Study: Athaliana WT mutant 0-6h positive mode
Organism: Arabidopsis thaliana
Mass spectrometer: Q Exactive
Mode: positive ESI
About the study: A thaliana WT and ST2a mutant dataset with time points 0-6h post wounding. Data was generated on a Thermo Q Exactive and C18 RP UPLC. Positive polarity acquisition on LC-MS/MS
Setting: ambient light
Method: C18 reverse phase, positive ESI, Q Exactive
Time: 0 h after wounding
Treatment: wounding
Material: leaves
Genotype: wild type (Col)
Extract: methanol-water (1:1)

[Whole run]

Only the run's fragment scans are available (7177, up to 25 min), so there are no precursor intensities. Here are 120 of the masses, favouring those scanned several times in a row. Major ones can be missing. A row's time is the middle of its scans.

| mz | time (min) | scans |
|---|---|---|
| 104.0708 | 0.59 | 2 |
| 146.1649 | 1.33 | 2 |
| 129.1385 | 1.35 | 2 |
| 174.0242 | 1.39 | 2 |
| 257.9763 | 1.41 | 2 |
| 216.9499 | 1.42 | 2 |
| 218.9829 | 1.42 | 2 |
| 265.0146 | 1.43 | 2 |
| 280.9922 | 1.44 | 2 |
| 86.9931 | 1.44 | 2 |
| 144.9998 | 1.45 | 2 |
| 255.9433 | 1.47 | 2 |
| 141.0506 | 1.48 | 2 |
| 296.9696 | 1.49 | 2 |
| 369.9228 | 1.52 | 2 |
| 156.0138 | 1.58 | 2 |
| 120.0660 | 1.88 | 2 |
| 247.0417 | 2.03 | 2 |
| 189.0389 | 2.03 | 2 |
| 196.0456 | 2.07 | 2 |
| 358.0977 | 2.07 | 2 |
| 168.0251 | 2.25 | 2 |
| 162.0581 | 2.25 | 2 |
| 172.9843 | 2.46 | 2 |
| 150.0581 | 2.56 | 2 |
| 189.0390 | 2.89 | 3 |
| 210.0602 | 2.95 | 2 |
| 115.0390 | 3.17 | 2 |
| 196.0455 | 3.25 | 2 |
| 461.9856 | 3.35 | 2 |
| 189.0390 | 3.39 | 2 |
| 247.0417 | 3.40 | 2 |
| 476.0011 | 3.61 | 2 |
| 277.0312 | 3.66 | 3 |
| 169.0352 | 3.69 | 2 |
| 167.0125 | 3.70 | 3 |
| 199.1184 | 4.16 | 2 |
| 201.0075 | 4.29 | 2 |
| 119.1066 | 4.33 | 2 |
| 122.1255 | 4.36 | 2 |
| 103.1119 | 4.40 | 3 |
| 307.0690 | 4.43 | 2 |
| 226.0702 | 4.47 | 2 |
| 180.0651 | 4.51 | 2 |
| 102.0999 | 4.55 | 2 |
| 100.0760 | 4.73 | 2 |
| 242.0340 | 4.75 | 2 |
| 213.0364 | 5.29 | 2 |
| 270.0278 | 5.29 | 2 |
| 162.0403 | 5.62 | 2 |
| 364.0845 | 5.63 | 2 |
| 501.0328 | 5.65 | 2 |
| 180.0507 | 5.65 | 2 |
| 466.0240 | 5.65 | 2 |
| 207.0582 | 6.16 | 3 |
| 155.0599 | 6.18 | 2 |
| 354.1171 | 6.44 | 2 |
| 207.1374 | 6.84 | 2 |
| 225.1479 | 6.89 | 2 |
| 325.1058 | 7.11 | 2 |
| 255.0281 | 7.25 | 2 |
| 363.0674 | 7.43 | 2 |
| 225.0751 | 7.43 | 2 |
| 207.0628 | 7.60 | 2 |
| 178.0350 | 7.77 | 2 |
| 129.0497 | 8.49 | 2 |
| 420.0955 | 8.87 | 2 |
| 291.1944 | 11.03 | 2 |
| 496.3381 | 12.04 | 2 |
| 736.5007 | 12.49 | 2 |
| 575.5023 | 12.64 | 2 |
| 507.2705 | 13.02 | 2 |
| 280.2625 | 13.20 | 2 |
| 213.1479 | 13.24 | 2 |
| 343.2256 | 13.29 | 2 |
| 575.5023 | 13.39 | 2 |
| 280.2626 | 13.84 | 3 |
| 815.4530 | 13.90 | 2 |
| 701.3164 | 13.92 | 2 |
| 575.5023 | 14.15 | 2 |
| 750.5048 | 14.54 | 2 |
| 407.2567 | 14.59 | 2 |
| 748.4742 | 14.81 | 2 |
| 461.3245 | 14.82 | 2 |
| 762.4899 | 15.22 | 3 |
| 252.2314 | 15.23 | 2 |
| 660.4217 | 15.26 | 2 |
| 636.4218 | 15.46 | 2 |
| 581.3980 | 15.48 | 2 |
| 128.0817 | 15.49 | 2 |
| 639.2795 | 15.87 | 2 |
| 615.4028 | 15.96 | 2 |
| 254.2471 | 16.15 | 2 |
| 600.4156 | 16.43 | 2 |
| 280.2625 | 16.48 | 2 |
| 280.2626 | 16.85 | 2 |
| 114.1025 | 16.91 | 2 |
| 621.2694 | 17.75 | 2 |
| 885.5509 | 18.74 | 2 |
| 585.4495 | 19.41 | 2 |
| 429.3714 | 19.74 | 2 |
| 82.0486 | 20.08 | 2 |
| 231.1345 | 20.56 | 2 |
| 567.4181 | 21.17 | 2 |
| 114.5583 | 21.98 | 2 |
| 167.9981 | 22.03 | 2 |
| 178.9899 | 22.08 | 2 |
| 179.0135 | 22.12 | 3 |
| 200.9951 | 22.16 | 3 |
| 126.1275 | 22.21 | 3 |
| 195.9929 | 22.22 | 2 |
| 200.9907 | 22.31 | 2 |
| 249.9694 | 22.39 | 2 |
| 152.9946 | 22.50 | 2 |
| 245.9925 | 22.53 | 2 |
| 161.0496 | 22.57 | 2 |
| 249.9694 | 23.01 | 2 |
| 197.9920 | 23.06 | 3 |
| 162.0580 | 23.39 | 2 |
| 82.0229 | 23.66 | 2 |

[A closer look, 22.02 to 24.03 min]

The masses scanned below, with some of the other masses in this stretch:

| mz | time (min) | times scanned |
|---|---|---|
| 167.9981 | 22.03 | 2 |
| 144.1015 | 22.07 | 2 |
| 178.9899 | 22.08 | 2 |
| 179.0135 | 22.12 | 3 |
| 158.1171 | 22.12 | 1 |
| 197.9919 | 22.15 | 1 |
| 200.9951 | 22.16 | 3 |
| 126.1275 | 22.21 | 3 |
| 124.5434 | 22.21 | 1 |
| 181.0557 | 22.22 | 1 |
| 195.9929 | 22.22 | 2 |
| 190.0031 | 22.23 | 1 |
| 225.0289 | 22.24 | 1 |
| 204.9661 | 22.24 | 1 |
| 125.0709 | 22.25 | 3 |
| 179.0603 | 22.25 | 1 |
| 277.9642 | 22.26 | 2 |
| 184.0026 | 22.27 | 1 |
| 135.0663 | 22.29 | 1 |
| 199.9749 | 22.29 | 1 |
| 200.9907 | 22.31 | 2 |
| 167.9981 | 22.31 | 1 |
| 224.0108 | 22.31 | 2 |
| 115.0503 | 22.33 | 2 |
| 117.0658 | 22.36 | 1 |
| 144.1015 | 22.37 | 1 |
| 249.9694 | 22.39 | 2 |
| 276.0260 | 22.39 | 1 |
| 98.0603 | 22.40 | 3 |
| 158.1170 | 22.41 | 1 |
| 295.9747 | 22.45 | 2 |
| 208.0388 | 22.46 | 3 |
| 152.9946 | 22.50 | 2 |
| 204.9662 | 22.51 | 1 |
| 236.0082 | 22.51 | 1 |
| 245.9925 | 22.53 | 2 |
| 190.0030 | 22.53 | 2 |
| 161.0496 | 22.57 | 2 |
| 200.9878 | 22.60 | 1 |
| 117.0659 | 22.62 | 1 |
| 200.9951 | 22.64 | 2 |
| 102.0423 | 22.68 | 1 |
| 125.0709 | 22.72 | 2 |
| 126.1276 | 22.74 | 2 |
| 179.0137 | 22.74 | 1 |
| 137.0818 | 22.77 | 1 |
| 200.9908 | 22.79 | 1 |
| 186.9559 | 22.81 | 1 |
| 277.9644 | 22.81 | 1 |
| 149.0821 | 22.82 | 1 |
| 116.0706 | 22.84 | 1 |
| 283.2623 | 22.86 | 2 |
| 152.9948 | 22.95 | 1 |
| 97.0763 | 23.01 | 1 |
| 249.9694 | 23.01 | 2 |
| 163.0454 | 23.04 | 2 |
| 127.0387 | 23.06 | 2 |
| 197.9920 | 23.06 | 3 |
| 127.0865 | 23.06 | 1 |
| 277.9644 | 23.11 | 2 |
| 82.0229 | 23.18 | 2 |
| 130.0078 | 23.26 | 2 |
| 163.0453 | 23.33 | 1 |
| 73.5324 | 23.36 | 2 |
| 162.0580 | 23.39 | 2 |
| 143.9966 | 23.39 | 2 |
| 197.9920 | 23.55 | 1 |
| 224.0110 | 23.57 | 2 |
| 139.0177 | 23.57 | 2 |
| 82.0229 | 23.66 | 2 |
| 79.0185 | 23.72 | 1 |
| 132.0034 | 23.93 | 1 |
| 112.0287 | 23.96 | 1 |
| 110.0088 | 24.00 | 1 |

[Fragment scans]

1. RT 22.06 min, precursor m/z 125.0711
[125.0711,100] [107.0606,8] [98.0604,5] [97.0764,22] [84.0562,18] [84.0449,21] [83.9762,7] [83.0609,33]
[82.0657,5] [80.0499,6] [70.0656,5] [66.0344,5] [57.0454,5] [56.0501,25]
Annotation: Ion formula C6H9N2O+; adduct and structure open. Estimated probability 0.94.
Peak assignments:
  56.0501 C3H6N+ loss of C3H3NO
  57.0454 C2H5N2+ loss of C4H4O
  66.0344 C4H4N+ loss of C2H5NO
  70.0656 C4H8N+ loss of C2HNO
  80.0499 C5H6N+ loss of CH3NO
  82.0657 C5H8N+ loss of HNCO
  83.0609 C4H7N2+ loss of C2H2O
  84.0449 C4H6NO+ loss of C2H3N
  97.0764 C5H9N2+ loss of CO
  98.0604 C5H8NO+ loss of HCN
  107.0606 C6H7N2+ loss of H2O
  125.0711 precursor

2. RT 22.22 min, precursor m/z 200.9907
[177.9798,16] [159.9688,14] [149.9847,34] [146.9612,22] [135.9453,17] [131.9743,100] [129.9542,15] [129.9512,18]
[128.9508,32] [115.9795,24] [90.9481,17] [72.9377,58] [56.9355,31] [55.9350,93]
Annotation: Likely inorganic or metal-containing ion. Estimated probability 0.80.

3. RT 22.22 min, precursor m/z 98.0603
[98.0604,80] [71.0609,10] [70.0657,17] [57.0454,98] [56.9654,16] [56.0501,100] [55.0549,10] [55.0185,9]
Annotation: Tentative composition C5H8NO+. May be an in-source fragment. Estimated probability 0.87.
Peak assignments:
  55.0185 C3H3O+ loss of C2H5N
  55.0549 C4H7+ loss of HNCO
  56.0501 C3H6N+ loss of C2H2O
  70.0657 C4H8N+ loss of CO
  98.0604 precursor

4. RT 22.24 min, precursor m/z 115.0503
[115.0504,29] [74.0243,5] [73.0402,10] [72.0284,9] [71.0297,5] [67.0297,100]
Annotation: Tentative composition C4H7N2O2+. Estimated probability 0.62.
Peak assignments:
  67.0297 C3H3N2+ loss of CH4O2
  73.0402 C2H5N2O+ loss of C2H2O
  74.0243 C2H4NO2+ loss of C2H3N
  115.0504 precursor

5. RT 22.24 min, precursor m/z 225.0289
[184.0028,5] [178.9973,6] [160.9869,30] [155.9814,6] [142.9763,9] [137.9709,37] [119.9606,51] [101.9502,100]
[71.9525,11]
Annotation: Likely inorganic or metal-containing ion. Estimated probability 0.80.

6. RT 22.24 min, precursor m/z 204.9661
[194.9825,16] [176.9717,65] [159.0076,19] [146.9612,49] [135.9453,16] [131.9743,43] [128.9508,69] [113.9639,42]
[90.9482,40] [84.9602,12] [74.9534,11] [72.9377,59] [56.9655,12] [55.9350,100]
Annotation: Likely inorganic or metal-containing ion. Estimated probability 0.80.

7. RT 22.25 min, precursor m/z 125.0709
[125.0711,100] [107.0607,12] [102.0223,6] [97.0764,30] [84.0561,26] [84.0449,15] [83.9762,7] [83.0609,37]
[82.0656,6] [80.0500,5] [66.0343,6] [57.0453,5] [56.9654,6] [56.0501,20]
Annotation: Ion formula C6H9N2O+; adduct and structure open. Estimated probability 0.94.
Peak assignments:
  56.0501 C3H6N+ loss of C3H3NO
  57.0453 C2H5N2+ loss of C4H4O
  66.0343 C4H4N+ loss of C2H5NO
  80.0500 C5H6N+ loss of CH3NO
  82.0656 C5H8N+ loss of HNCO
  83.0609 C4H7N2+ loss of C2H2O
  84.0449 C4H6NO+ loss of C2H3N
  97.0764 C5H9N2+ loss of CO
  107.0607 C6H7N2+ loss of H2O
  125.0711 precursor

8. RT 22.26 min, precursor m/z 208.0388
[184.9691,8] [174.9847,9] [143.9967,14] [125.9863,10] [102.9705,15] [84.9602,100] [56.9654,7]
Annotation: Likely inorganic or metal-containing ion. Estimated probability 0.80.

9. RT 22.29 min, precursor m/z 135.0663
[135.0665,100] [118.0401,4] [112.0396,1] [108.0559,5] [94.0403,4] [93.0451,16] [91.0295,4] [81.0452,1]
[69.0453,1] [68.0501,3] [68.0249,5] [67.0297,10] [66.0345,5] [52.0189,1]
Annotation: Likely formula C6H6N4 ([M+H]+, ion C6H7N4+). Estimated probability 0.99.
Chance of each structure for C6H6N4 [M+H]+:
  (4-methylpyrimidin-2-yl)cyanamide, Cc1ccnc(NC#N)n1 0.13
  2,5-dimethylimidazo[4,5-d]imidazole, CC1=NC2=NC(C)=NC2=N1 0.04
  something else 0.83
Peak assignments:
  52.0189 C3H2N+ loss of C3H5N3
  66.0345 C4H4N+ loss of C2H3N3
  67.0297 C3H3N2+ loss of C3H4N2
  68.0501 C4H6N+ loss of C2HN3
  69.0453 C3H5N2+ loss of C3H2N2
  81.0452 C4H5N2+ loss of C2H2N2
  91.0295 C5H3N2+ loss of CH4N2
  93.0451 C5H5N2+ loss of CH2N2
  94.0403 C4H4N3+ loss of C2H3N
  108.0559 C5H6N3+ loss of HCN
  118.0401 C6H4N3+ loss of NH3
  135.0665 precursor

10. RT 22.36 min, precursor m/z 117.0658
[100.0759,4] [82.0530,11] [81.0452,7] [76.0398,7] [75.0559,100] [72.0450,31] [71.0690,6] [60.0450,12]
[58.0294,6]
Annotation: Likely formula C4H8N2O2 ([M+H]+, ion C4H9N2O2+). Estimated probability 0.95.
Chance of each structure for C4H8N2O2 [M+H]+:
  CC(=O)NNC(C)=O 0.22
  N-Acetylglycinamide, CC(=O)NCC(N)=O 0.11
  N-(formamidomethyl)acetamide, CC(=O)NCNC=O 0.05
  something else 0.62
Peak assignments:
  58.0294 C2H4NO+ loss of C2H5NO
  60.0450 C2H6NO+ loss of C2H3NO
  72.0450 C3H6NO+ loss of CH3NO
  75.0559 C2H7N2O+ loss of C2H2O
  76.0398 C2H6NO2+ loss of C2H3N
  81.0452 C4H5N2+ loss of 2 H2O

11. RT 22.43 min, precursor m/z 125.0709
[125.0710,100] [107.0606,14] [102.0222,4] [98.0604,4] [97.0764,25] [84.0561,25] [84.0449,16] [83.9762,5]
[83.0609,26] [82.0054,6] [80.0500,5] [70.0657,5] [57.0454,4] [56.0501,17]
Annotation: Ion formula C6H9N2O+; adduct and structure open. Estimated probability 0.94.
Peak assignments:
  56.0501 C3H6N+ loss of C3H3NO
  57.0454 C2H5N2+ loss of C4H4O
  70.0657 C4H8N+ loss of C2HNO
  80.0500 C5H6N+ loss of CH3NO
  83.0609 C4H7N2+ loss of C2H2O
  84.0449 C4H6NO+ loss of C2H3N
  97.0764 C5H9N2+ loss of CO
  98.0604 C5H8NO+ loss of HCN
  107.0606 C6H7N2+ loss of H2O
  125.0710 precursor

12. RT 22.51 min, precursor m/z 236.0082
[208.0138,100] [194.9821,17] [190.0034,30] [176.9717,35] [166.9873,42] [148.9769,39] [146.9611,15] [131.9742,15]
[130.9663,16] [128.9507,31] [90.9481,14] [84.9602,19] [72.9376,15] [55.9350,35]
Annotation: Likely inorganic or metal-containing ion. Estimated probability 0.80.

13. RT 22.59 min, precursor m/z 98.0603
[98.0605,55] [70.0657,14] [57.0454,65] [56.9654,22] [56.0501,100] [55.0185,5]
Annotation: Ion formula C5H8NO+; adduct and structure open. This ion alone may not settle the call. Estimated probability 0.90.
Peak assignments:
  55.0185 C3H3O+ loss of C2H5N
  56.0501 C3H6N+ loss of C2H2O
  70.0657 C4H8N+ loss of CO
  98.0605 precursor

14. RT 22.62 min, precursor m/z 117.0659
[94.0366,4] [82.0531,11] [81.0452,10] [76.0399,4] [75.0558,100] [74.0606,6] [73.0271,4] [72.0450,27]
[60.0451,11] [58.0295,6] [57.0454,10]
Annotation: Likely formula C4H8N2O2 ([M+H]+, ion C4H9N2O2+). Estimated probability 0.96.
Chance of each structure for C4H8N2O2 [M+H]+:
  CC(=O)NNC(C)=O 0.22
  N-Acetylglycinamide, CC(=O)NCC(N)=O 0.11
  N-(formamidomethyl)acetamide, CC(=O)NCNC=O 0.05
  something else 0.62
Peak assignments:
  57.0454 C2H5N2+ loss of C2H4O2
  58.0295 C2H4NO+ loss of C2H5NO
  60.0451 C2H6NO+ loss of C2H3NO
  72.0450 C3H6NO+ loss of CH3NO
  74.0606 C3H8NO+ loss of HNCO
  75.0558 C2H7N2O+ loss of C2H2O
  76.0399 C2H6NO2+ loss of C2H3N
  81.0452 C4H5N2+ loss of 2 H2O

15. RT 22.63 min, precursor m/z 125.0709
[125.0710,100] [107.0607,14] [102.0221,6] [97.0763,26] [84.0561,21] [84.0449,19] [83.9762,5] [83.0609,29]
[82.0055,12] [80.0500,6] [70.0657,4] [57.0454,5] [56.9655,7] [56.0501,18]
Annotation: Ion formula C6H9N2O+; adduct and structure open. Estimated probability 0.94.
Peak assignments:
  56.0501 C3H6N+ loss of C3H3NO
  57.0454 C2H5N2+ loss of C4H4O
  70.0657 C4H8N+ loss of C2HNO
  80.0500 C5H6N+ loss of CH3NO
  83.0609 C4H7N2+ loss of C2H2O
  84.0449 C4H6NO+ loss of C2H3N
  97.0763 C5H9N2+ loss of CO
  107.0607 C6H7N2+ loss of H2O
  125.0710 precursor

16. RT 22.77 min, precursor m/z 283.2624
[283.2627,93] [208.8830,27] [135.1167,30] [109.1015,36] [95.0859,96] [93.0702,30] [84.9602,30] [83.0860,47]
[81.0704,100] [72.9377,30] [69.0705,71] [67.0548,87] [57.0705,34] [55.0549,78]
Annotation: Likely formula C18H34O2 ([M+H]+, ion C18H35O2+). Estimated probability 0.79.
Peak assignments:
  55.0549 C4H7+
  57.0705 C4H9+
  67.0548 C5H7+
  69.0705 C5H9+
  81.0704 C6H9+
  83.0860 C6H11+
  93.0702 C7H9+
  95.0859 C7H11+
  109.1015 C8H13+
  135.1167 C10H15+
  283.2627 precursor

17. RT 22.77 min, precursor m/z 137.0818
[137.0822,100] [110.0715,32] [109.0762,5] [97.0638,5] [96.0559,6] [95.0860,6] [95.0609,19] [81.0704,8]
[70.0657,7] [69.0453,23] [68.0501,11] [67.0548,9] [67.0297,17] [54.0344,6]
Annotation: Ion formula C6H9N4+; adduct and structure open. Estimated probability 1.00.
Peak assignments:
  54.0344 C3H4N+ loss of C3H5N3
  67.0297 C3H3N2+ loss of C3H6N2
  68.0501 C4H6N+ loss of C2H3N3
  69.0453 C3H5N2+ loss of C3H4N2
  70.0657 C4H8N+ loss of C2HN3
  95.0609 C5H7N2+ loss of CH2N2
  96.0559 C4H6N3+ loss of C2H3N
  110.0715 C5H8N3+ loss of HCN
  137.0822 precursor

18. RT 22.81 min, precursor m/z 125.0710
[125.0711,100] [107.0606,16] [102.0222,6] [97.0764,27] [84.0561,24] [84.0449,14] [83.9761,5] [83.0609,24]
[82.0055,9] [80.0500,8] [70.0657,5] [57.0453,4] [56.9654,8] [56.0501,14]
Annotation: Ion formula C6H9N2O+; adduct and structure open. Estimated probability 0.94.
Peak assignments:
  56.0501 C3H6N+ loss of C3H3NO
  57.0453 C2H5N2+ loss of C4H4O
  70.0657 C4H8N+ loss of C2HNO
  80.0500 C5H6N+ loss of CH3NO
  83.0609 C4H7N2+ loss of C2H2O
  84.0449 C4H6NO+ loss of C2H3N
  97.0764 C5H9N2+ loss of CO
  107.0606 C6H7N2+ loss of H2O
  125.0711 precursor

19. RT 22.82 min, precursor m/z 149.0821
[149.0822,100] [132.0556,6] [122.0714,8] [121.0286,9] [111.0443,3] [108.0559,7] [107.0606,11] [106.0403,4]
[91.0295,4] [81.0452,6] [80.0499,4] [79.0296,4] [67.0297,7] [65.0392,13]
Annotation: Ion formula C7H9N4+; adduct and structure open. Estimated probability 1.00.
Peak assignments:
  65.0392 C5H5+ loss of C2H4N4
  67.0297 C3H3N2+ loss of C4H6N2
  79.0296 C4H3N2+ loss of C3H6N2
  80.0499 C5H6N+ loss of C2H3N3
  81.0452 C4H5N2+ loss of C3H4N2
  91.0295 C5H3N2+ loss of C2H6N2
  106.0403 C5H4N3+ loss of C2H5N
  107.0606 C6H7N2+ loss of CH2N2
  108.0559 C5H6N3+ loss of C2H3N
  122.0714 C6H8N3+ loss of HCN
  132.0556 C7H6N3+ loss of NH3
  149.0822 precursor

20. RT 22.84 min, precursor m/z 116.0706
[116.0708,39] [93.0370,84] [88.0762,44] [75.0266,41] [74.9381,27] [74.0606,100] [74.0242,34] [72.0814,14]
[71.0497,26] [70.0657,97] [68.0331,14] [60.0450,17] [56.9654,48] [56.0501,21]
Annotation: Likely formula C5H9NO2 ([M+H]+, ion C5H10NO2+). Estimated probability 0.94.
Chance of each structure for C5H9NO2 [M+H]+:
  Allylglycine, C=CCC(N)C(=O)O 0.08
  Proline, O=C(O)C1CCCN1 0.08
  3-amino-5-methyloxolan-2-one, CC1CC(N)C(=O)O1 0.04
  something else 0.80
Peak assignments:
  56.0501 C3H6N+ loss of C2H4O2
  60.0450 C2H6NO+ loss of C3H4O
  70.0657 C4H8N+ loss of CH2O2
  71.0497 C4H7O+ loss of CH3NO
  72.0814 C4H10N+ loss of CO2
  74.0242 C2H4NO2+ loss of C3H6
  74.0606 C3H8NO+ loss of C2H2O
  88.0762 C4H10NO+ loss of CO
  116.0708 precursor

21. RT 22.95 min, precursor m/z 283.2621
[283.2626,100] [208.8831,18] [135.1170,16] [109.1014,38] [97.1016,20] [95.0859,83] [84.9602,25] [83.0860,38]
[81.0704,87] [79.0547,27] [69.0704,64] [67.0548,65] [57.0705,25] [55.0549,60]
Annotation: Likely formula C18H34O2 ([M+H]+, ion C18H35O2+). Estimated probability 0.79.
Peak assignments:
  55.0549 C4H7+
  57.0705 C4H9+
  67.0548 C5H7+
  69.0704 C5H9+
  79.0547 C6H7+
  81.0704 C6H9+
  83.0860 C6H11+
  95.0859 C7H11+
  97.1016 C7H13+
  109.1014 C8H13+
  135.1170 C10H15+
  283.2626 precursor

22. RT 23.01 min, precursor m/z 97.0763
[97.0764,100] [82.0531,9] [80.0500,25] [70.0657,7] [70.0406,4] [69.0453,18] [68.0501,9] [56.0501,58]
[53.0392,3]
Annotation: Ion formula C5H9N2+; adduct and structure open. Estimated probability 1.00.
Peak assignments:
  53.0392 C4H5+ loss of CH4N2
  56.0501 C3H6N+ loss of C2H3N
  68.0501 C4H6N+ loss of CH3N
  69.0453 C3H5N2+ loss of C2H4
  70.0657 C4H8N+ loss of HCN
  80.0500 C5H6N+ loss of NH3
  97.0764 precursor

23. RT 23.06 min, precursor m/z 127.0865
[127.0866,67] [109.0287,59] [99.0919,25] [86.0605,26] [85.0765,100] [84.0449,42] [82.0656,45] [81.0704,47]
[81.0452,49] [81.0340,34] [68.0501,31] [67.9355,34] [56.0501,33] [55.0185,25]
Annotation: Likely formula C6H10N2O ([M+H]+, ion C6H11N2O+). Estimated probability 0.81.
Peak assignments:
  55.0185 C3H3O+ loss of C3H8N2
  56.0501 C3H6N+ loss of C3H5NO
  68.0501 C4H6N+ loss of C2H5NO
  81.0340 C5H5O+ loss of CH6N2
  81.0452 C4H5N2+ loss of C2H6O
  82.0656 C5H8N+ loss of CH3NO
  84.0449 C4H6NO+ loss of C2H5N
  85.0765 C4H9N2+ loss of C2H2O
  86.0605 C4H8NO+ loss of C2H3N
  99.0919 C5H11N2+ loss of CO
  127.0866 precursor

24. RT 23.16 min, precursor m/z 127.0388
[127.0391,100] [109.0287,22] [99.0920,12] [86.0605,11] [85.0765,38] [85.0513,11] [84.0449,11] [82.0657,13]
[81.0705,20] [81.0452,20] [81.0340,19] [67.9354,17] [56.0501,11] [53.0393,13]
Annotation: Ion formula C6H7O3+; adduct and structure open.

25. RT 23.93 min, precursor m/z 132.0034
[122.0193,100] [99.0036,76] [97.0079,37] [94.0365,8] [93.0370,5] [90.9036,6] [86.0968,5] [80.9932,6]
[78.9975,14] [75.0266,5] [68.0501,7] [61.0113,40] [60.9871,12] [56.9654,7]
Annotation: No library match. Formula: undetermined.

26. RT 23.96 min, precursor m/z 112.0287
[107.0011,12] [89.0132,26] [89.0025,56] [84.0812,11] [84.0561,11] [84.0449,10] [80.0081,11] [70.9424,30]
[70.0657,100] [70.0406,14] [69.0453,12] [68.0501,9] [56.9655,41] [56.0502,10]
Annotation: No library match. Formula: undetermined.

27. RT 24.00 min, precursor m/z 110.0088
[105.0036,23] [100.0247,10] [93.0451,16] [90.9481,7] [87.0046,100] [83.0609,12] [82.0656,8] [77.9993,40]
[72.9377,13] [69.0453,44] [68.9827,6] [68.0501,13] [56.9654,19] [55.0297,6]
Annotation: Reads as magnesium adduct ion (MgC3H4NO2+). Estimated probability 0.83.

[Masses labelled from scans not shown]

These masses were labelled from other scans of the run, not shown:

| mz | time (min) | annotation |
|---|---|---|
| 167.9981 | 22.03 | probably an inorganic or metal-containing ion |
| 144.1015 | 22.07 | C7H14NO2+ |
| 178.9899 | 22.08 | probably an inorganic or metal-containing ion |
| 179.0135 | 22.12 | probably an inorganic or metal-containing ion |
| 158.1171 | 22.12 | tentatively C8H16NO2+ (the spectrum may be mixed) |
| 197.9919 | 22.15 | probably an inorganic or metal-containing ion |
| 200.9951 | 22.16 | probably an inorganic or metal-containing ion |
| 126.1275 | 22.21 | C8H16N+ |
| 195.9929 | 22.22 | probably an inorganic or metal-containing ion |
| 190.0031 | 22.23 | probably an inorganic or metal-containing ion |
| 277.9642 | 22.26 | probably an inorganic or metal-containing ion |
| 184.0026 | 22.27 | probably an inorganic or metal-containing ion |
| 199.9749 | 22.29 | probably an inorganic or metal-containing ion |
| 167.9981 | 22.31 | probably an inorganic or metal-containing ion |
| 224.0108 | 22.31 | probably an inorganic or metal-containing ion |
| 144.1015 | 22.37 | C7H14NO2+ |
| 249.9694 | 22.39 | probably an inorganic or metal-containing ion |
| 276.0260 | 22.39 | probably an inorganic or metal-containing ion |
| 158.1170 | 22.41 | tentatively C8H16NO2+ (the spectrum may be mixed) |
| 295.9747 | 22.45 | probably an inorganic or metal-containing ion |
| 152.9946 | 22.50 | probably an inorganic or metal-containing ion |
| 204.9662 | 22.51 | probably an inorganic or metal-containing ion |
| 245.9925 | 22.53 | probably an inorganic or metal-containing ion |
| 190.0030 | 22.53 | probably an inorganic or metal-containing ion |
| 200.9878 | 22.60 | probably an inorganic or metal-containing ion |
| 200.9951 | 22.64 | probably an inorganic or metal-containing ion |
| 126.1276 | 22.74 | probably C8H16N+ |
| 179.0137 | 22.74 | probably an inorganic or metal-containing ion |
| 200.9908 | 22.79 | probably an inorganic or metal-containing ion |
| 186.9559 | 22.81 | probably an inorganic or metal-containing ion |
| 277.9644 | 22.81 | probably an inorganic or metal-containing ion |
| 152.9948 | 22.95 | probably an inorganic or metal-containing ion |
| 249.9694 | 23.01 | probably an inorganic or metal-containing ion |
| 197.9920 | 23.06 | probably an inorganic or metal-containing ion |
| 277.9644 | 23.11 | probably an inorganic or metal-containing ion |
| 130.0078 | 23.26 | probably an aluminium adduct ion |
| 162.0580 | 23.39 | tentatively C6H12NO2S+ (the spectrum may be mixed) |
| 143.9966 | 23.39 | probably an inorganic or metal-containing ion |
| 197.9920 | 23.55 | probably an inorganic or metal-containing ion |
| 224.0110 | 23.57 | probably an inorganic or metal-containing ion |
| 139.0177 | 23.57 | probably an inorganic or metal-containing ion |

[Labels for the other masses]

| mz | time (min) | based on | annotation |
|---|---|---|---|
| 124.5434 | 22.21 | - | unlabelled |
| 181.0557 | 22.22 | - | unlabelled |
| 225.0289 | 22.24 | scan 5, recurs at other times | probably an inorganic or metal-containing ion (perhaps background, or a peak's tail) |
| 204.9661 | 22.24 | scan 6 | probably an inorganic or metal-containing ion |
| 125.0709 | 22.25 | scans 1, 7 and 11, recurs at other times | C6H9N2O+ (perhaps background, or a peak's tail) |
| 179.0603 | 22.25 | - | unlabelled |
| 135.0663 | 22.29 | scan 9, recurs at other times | probably C6H6N4 [M+H]+ (perhaps background, or a peak's tail) |
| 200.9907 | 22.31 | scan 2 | probably an inorganic or metal-containing ion |
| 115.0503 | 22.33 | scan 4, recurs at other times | tentatively C4H7N2O2+ (perhaps background, or a peak's tail) |
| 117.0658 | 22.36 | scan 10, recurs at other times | probably C4H8N2O2 [M+H]+ (perhaps background, or a peak's tail) |
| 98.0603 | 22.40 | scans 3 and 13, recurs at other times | tentatively C5H8NO+ (perhaps background, or a peak's tail) |
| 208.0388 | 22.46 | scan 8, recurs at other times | probably an inorganic or metal-containing ion (perhaps background, or a peak's tail) |
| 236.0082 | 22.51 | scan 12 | probably an inorganic or metal-containing ion |
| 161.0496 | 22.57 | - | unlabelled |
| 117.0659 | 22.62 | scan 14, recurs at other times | probably C4H8N2O2 [M+H]+ (perhaps background, or a peak's tail) |
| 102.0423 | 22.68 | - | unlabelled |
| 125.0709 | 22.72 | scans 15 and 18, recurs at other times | C6H9N2O+ (perhaps background, or a peak's tail) |
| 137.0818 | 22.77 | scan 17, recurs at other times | C6H9N4+ (perhaps background, or a peak's tail) |
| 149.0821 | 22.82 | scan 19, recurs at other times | C7H9N4+ (perhaps background, or a peak's tail) |
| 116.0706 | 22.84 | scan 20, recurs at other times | probably C5H9NO2 [M+H]+ (perhaps background, or a peak's tail) |
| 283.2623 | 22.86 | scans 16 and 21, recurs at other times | probably C18H34O2 [M+H]+ (perhaps background, or a peak's tail) |
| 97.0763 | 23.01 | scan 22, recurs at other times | C5H9N2+ (perhaps background, or a peak's tail) |
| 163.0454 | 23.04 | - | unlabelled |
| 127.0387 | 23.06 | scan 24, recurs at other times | probably C6H7O3+ (perhaps background, or a peak's tail) |
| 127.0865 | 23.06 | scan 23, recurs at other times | probably C6H10N2O [M+H]+ (perhaps background, or a peak's tail) |
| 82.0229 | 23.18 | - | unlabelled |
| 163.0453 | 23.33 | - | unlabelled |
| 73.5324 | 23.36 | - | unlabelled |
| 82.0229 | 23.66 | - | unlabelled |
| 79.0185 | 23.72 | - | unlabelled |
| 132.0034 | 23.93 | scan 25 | unlabelled |
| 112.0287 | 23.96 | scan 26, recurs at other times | unlabelled (perhaps background, or a peak's tail) |
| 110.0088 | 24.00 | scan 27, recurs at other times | probably a magnesium adduct ion (perhaps background, or a peak's tail) |